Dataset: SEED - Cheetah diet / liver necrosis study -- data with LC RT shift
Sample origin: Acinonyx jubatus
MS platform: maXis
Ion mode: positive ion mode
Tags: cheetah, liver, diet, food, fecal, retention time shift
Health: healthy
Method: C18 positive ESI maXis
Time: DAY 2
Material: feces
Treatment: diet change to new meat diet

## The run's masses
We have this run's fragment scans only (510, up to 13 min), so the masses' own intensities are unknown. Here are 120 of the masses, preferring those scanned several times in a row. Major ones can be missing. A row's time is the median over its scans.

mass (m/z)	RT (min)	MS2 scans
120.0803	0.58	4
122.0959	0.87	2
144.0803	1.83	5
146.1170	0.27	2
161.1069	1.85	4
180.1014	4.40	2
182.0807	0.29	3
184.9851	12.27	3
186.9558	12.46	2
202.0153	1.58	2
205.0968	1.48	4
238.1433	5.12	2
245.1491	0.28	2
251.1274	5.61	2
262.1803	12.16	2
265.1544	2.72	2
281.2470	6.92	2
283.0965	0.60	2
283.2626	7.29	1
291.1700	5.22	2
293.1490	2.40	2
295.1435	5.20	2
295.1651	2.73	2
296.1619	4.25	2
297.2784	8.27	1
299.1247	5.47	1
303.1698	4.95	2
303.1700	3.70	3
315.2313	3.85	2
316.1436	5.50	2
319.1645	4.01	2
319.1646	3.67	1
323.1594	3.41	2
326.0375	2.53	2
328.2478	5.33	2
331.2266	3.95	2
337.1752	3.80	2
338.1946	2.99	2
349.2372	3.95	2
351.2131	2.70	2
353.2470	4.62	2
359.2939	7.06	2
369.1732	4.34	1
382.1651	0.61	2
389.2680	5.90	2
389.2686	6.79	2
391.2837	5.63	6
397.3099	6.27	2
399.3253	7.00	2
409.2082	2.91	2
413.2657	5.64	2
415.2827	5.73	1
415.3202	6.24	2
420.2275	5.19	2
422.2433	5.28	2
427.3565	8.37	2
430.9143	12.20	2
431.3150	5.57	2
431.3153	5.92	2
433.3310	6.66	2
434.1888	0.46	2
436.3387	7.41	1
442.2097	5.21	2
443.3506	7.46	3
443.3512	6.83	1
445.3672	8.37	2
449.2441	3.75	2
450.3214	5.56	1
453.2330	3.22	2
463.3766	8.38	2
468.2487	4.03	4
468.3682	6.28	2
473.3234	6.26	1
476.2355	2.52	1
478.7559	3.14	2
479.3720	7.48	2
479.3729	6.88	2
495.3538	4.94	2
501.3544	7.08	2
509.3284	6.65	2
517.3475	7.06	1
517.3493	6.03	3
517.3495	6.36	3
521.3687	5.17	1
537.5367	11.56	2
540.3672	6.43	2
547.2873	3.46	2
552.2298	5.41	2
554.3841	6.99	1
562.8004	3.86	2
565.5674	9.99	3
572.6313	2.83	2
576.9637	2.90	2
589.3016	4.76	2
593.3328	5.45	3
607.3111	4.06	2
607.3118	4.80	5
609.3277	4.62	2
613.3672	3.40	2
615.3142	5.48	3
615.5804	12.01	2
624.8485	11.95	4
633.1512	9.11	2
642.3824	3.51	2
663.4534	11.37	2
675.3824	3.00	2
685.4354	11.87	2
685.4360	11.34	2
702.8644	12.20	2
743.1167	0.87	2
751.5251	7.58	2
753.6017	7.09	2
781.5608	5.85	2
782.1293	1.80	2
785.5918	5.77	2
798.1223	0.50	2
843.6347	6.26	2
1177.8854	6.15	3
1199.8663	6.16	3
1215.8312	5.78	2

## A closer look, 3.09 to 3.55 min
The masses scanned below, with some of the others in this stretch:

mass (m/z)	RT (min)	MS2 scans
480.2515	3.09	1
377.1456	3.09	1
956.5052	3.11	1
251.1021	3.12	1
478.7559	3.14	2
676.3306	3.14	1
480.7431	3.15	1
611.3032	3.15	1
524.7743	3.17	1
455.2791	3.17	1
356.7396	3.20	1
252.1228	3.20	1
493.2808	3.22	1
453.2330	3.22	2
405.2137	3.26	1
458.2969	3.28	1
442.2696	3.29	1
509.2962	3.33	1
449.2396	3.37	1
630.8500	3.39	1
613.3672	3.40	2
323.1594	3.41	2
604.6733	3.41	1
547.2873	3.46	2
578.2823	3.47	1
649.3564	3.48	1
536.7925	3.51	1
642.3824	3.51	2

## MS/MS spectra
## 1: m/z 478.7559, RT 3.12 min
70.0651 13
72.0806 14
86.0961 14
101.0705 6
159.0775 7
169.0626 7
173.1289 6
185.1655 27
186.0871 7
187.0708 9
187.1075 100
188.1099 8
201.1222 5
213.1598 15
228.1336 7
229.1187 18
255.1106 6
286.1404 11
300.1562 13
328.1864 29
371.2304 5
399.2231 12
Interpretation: By mass alone: 101.0705 C4H9N2O+, 86.0961 C5H12N+, 72.0806 C4H10N+, 70.0651 C4H8N+. No confident formula. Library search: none.

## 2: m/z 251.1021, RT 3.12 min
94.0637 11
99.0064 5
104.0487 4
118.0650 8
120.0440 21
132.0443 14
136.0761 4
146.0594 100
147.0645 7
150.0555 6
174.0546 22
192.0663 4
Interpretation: Peaks explained: 174.0546 C10H8NO2+, 146.0594 C9H8NO+, 132.0443 C8H6NO+, 120.0440 C7H6NO+, 118.0650 C8H8N+, 99.0064 C4H3O3+. [M+H]+ of C12H14N2O4, probably 2-acetamido-4-(2-aminophenyl)-4-oxobutanoic acid, CC(=O)NC(CC(=O)c1ccccc1N)C(=O)O.
Chance of each structure for C12H14N2O4 [M+H]+: 2-acetamido-4-(2-aminophenyl)-4-oxobutanoic acid, CC(=O)NC(CC(=O)c1ccccc1N)C(=O)O 0.84 | something else 0.16

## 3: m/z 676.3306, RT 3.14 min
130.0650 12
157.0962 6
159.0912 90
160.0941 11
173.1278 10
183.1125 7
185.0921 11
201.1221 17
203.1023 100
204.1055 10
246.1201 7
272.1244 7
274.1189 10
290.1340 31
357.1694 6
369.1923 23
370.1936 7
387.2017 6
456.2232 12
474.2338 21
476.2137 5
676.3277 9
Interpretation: Fragment formulas: 201.1221 C9H17N2O3+, 185.0921 C8H13N2O3+, 159.0912 C10H11N2+, 130.0650 C9H8N+. Ion C31H46N7O10+, likely [M+H]+ of C31H45N7O10; structure open. Likely class: Polypeptides.
Chance of each structure for C31H45N7O10 [M+H]+: CC(C)C(N)C(=O)NC(C(=O)NC(Cc1c[nH]c2ccccc12)C(=O)NC(CO)C(=O)N1CCCC1C(=O)NC(CO)C(=O)O)C(C)O (in silico) 0.19 | something else 0.81

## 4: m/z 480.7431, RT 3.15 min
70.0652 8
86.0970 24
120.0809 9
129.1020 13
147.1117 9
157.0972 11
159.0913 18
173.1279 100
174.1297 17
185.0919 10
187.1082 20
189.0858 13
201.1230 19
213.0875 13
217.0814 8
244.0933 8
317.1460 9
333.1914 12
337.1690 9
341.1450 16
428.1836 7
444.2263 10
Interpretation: By mass alone: 173.1279 C8H17N2O2+, 159.0913 C10H11N2+, 147.1117 C6H15N2O2+, 129.1020 C6H13N2O+, 120.0809 C8H10N+. No confident formula. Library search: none.

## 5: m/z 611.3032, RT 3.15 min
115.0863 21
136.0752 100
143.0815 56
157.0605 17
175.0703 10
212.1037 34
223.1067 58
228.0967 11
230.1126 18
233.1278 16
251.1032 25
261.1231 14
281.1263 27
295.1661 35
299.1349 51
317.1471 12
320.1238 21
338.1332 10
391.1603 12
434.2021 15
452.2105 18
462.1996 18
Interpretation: Assigned product ions: 295.1661 C16H19N6+, 223.1067 C11H15N2O3+, 143.0815 C6H11N2O2+, 136.0752 C8H10NO+. Ion C27H43N6O10+, likely [M+H]+ of C27H42N6O10; structure open. Likely class: Polypeptides.
Chance of each structure for C27H42N6O10 [M+H]+: CC(C)CC(NC(=O)C(Cc1ccc(O)cc1)NC(=O)C(CO)NC(=O)C(CO)NC(=O)C(C)NC(=O)C(C)N)C(=O)O (in silico) 0.10 | CCC(C)C(NC(=O)C(Cc1ccc(O)cc1)NC(=O)C(CO)NC(=O)C(CO)NC(=O)C(C)NC(=O)C(C)N)C(=O)O (in silico) 0.05 | something else 0.85

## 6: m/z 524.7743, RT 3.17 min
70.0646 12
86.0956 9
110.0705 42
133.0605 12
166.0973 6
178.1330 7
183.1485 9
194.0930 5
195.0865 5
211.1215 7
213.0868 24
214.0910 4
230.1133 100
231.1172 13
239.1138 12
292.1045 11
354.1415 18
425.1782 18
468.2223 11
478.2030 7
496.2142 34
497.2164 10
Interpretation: By mass alone: 110.0705 C5H8N3+, 86.0956 C5H12N+, 70.0646 C4H8N+. No confident formula. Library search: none.

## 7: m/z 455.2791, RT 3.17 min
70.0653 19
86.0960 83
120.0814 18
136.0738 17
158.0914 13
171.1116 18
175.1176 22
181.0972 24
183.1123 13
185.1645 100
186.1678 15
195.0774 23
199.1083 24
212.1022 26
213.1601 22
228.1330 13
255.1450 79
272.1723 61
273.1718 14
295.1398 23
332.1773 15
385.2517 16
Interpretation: By mass alone: 158.0914 C6H12N3O2+, 86.0960 C5H12N+, 70.0653 C4H8N+. No confident formula. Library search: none.

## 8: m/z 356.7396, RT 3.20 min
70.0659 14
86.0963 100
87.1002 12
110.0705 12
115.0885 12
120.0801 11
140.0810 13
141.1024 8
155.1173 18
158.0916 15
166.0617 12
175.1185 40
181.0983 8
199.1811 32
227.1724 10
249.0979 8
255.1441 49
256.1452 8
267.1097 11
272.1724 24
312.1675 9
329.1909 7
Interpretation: By mass alone: 155.1173 C8H15N2O+, 140.0810 C6H10N3O+, 120.0801 C8H10N+, 110.0705 C5H8N3+, 86.0963 C5H12N+. No confident formula. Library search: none.

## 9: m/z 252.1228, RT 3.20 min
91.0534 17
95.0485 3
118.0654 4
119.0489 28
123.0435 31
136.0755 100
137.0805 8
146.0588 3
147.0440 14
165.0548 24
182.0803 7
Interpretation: Characteristic ions: 136.0755 tyrosine immonium, 91.0534 benzyl/tropylium. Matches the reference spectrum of Tyr-C4:0. Formula C13H17NO4, ion [M+H]+, structure CCCC(=O)NC(Cc1ccc(O)cc1)C(=O)O.

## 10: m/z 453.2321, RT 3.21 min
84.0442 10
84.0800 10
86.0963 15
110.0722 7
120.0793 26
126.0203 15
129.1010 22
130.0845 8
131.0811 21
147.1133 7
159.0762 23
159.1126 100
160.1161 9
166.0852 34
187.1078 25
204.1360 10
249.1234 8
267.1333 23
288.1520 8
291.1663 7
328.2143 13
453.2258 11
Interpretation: By mass alone: 159.0762 C6H11N2O3+, 131.0811 C5H11N2O2+, 86.0963 C5H12N+, 84.0800 C5H10N+, 84.0442 C4H6NO+. No confident formula. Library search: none.

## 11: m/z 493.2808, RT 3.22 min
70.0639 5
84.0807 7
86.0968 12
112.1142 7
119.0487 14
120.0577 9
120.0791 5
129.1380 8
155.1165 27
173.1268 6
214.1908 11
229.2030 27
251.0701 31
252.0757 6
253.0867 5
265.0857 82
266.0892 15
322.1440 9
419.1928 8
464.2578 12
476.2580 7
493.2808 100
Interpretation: Assigned ions: 265.0857 C17H13O3+, 251.0701 C16H11O3+, 214.1908 C11H24N3O+, 155.1165 C8H15N2O+, 119.0487 C8H7O+, 86.0968 C5H12N+. Ion C28H37N4O4+, likely [M+H]+ of C28H36N4O4; structure open.
Chance of each structure for C28H36N4O4 [M+H]+: O=C1C2c3cc(ccc3OC2c2ccc(O)cc2)C2CC(O)=NCCCN1CCCCNCCCN2 0.27 | O=C1CC2NCCCNCCCCN(CCCN1)C(=O)C=Cc1ccc(O)c(c1)Oc1ccc2cc1 0.15 | O=C1CC2NCCCNCCCCN(CCCN1)C(=O)C1c3c(cccc32)OC1c1ccc(O)cc1 0.14 | something else 0.44

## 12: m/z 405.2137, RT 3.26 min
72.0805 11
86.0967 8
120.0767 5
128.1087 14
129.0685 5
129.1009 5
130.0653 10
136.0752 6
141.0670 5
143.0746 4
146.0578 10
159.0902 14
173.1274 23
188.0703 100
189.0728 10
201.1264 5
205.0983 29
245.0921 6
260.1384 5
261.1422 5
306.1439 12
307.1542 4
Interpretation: Fragment formulas: 188.0703 C11H10NO2+, 173.1274 C8H17N2O2+, 159.0902 C10H11N2+. [M+H]+ of C20H28N4O5; probably CC(C)C(N)C(=O)NC(C(=O)NC(Cc1c[nH]c2ccccc12)C(=O)O)C(C)O or a near isomer.

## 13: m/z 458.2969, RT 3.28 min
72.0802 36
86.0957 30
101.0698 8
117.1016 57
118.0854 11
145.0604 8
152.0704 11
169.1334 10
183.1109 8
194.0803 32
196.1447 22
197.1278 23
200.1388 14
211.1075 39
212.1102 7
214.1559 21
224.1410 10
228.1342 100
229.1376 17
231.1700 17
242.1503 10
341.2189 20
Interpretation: Fragments: 228.1342 C10H18N3O3+, 211.1075 C10H15N2O3+, 117.1016 C5H13N2O+. Ion C21H40N5O6+, likely [M+H]+ of C21H39N5O6; structure open.
Chance of each structure for C21H39N5O6 [M+H]+: CC(C)CC(NC(=O)C(CCC(N)=O)NC(=O)C(N)C(C)C)C(=O)NC(C(=O)O)C(C)C (in silico) 0.11 | CCC(C)C(NC(=O)C(CCC(N)=O)NC(=O)C(N)C(C)C)C(=O)NC(C(=O)O)C(C)C (in silico) 0.03 | something else 0.86

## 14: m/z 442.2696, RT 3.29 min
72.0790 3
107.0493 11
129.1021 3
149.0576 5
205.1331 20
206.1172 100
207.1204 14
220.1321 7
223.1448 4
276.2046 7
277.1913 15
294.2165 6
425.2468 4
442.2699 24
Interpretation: Assigned product ions: 294.2165 C16H28N3O2+, 277.1913 C16H25N2O2+, 220.1321 C13H18NO2+, 206.1172 C12H16NO2+, 205.1331 C12H17N2O+, 107.0493 C7H7O+. Ion C25H36N3O4+, likely [M+H]+ of C25H35N3O4; structure open. Likely class: Phenols.
Chance of each structure for C25H35N3O4 [M+H]+: NCCCCN(CCCNC(=O)CCc1ccc(O)cc1)C(=O)CCc1ccc(O)cc1 (in silico) 0.11 | O=C(CCc1ccc(O)cc1)NCCCCNCCCNC(=O)CCc1ccc(O)cc1 (in silico) 0.05 | something else 0.84

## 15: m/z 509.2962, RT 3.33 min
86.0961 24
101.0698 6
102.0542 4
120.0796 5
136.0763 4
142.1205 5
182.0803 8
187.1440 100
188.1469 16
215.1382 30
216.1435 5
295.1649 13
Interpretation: Peaks explained: 215.1382 C10H19N2O3+, 187.1440 C9H19N2O2+. Ion C25H41N4O7+, likely [M+H]+ of C25H40N4O7; structure open. Likely class: Polypeptides.
Chance of each structure for C25H40N4O7 [M+H]+: CCC(C)C(NC(=O)C(N)C(C)O)C(=O)NC(CC(C)C)C(=O)NC(Cc1ccc(O)cc1)C(=O)O (in silico) 0.07 | CC(C)CC(NC(=O)C(CC(C)C)NC(=O)C(N)C(C)O)C(=O)NC(Cc1ccc(O)cc1)C(=O)O (in silico) 0.04 | something else 0.89

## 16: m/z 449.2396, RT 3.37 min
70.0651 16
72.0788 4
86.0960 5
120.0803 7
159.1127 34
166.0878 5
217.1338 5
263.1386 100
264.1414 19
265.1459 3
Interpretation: Assigned product ions: 263.1386 C14H19N2O3+, 159.1127 C7H15N2O2+, 120.0803 C8H10N+, 70.0651 C4H8N+. Ion C22H33N4O6+, likely [M+H]+ of C22H32N4O6; structure open.
Chance of each structure for C22H32N4O6 [M+H]+: CC(C)C(NC(=O)C(N)CO)C(=O)N1CCCC1C(=O)NC(Cc1ccccc1)C(=O)O (in silico) 0.22 | something else 0.78

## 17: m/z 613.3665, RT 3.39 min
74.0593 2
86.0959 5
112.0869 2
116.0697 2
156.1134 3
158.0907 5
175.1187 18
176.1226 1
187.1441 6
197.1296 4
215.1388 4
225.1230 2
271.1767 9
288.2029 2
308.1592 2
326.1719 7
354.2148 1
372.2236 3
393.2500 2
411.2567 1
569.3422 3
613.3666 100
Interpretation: Ion C27H49N8O8+, likely [M+H]+ of C27H48N8O8; structure open. Likely class: Polypeptides.

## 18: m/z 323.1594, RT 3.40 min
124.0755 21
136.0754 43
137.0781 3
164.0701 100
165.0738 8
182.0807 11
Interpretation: Fragments: 182.0807 C9H12NO3+, 164.0701 C9H10NO2+, 136.0754 C8H10NO+, 124.0755 C7H10NO+. Best ion formula, uncertain: C16H23N2O5+.

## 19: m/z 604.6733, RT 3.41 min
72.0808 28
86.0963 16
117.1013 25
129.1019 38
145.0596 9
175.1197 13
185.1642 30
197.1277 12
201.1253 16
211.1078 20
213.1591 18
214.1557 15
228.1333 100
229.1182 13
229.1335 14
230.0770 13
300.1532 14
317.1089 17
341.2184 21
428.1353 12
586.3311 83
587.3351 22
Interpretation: By mass alone: 145.0596 C5H9N2O3+, 129.1019 C6H13N2O+, 117.1013 C5H13N2O+, 86.0963 C5H12N+, 72.0808 C4H10N+. No confident formula. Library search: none.

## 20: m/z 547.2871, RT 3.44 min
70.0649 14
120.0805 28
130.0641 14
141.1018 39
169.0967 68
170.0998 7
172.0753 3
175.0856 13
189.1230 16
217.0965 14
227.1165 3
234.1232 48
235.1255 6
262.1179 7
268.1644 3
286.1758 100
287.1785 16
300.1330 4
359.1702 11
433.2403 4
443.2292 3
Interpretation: Assigned ions: 286.1758 C13H24N3O4+, 234.1232 C12H16N3O2+, 189.1230 C8H17N2O3+, 169.0967 C8H13N2O2+, 141.1018 C7H13N2O+, 120.0805 C8H10N+. Ion C26H39N6O7+, likely [M+H]+ of C26H38N6O7; structure open. Likely class: Polypeptides.
Chance of each structure for C26H38N6O7 [M+H]+: CC(NC(=O)C1CCCN1C(=O)C(Cc1ccccc1)NC(=O)C(N)CC(N)=O)C(=O)NC(C(=O)O)C(C)C (in silico) 0.23 | something else 0.77

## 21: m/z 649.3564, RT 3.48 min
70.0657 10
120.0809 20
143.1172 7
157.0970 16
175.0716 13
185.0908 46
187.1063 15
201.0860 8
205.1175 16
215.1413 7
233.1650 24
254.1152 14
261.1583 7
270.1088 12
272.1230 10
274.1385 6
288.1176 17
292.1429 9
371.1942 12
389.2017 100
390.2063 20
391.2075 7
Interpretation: By mass alone: 143.1172 C7H15N2O+, 120.0809 C8H10N+. No confident formula. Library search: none.

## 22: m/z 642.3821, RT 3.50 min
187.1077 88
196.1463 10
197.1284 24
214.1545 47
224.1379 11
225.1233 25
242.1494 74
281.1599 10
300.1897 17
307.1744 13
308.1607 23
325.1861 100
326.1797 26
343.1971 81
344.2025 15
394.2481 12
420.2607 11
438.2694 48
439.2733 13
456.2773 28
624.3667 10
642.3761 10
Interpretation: Assigned ions: 343.1971 C15H27N4O5+, 325.1861 C15H25N4O4+, 187.1077 C8H15N2O3+. Ion C29H52N7O9+, likely [M+H]+ of C29H51N7O9; structure open.

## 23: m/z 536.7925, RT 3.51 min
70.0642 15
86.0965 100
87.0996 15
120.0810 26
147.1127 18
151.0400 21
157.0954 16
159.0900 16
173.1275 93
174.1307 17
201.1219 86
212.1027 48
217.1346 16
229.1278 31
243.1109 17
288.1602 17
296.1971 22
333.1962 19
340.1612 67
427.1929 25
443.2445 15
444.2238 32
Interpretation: By mass alone: 120.0810 C8H10N+, 86.0965 C5H12N+, 70.0642 C4H8N+. No confident formula. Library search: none.

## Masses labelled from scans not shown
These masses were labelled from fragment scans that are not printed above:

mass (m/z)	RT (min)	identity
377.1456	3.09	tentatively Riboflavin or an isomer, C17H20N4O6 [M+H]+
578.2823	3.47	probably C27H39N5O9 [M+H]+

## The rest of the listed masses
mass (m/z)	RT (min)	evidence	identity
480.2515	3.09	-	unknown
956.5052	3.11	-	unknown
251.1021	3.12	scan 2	likely 2-acetamido-4-(2-aminophenyl)-4-oxobutanoic acid, C12H14N2O4 [M+H]+
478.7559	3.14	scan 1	unknown
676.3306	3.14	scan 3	probably C31H45N7O10 [M+H]+
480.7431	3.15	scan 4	unknown
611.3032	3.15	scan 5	probably C27H42N6O10 [M+H]+
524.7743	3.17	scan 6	unknown
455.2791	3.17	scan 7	unknown
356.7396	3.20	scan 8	unknown
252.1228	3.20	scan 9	putatively Tyr-C4:0, C13H17NO4 [M+H]+
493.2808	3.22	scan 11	probably C28H36N4O4 [M+H]+
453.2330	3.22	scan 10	unknown
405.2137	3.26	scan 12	likely CC(C)C(N)C(=O)NC(C(=O)NC(Cc1c[nH]c2ccccc12)C(=O)O)C(C)O or an isomer, C20H28N4O5 [M+H]+
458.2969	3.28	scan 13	probably C21H39N5O6 [M+H]+
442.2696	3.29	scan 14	probably C25H35N3O4 [M+H]+
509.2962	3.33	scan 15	probably C25H40N4O7 [M+H]+
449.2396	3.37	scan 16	probably C22H32N4O6 [M+H]+
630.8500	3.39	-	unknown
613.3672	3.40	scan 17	probably C27H48N8O8 [M+H]+
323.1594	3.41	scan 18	tentatively C16H23N2O5+
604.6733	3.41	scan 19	unknown
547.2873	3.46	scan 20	probably C26H38N6O7 [M+H]+
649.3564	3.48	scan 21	unknown
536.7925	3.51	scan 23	unknown
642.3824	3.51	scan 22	probably C29H51N7O9 [M+H]+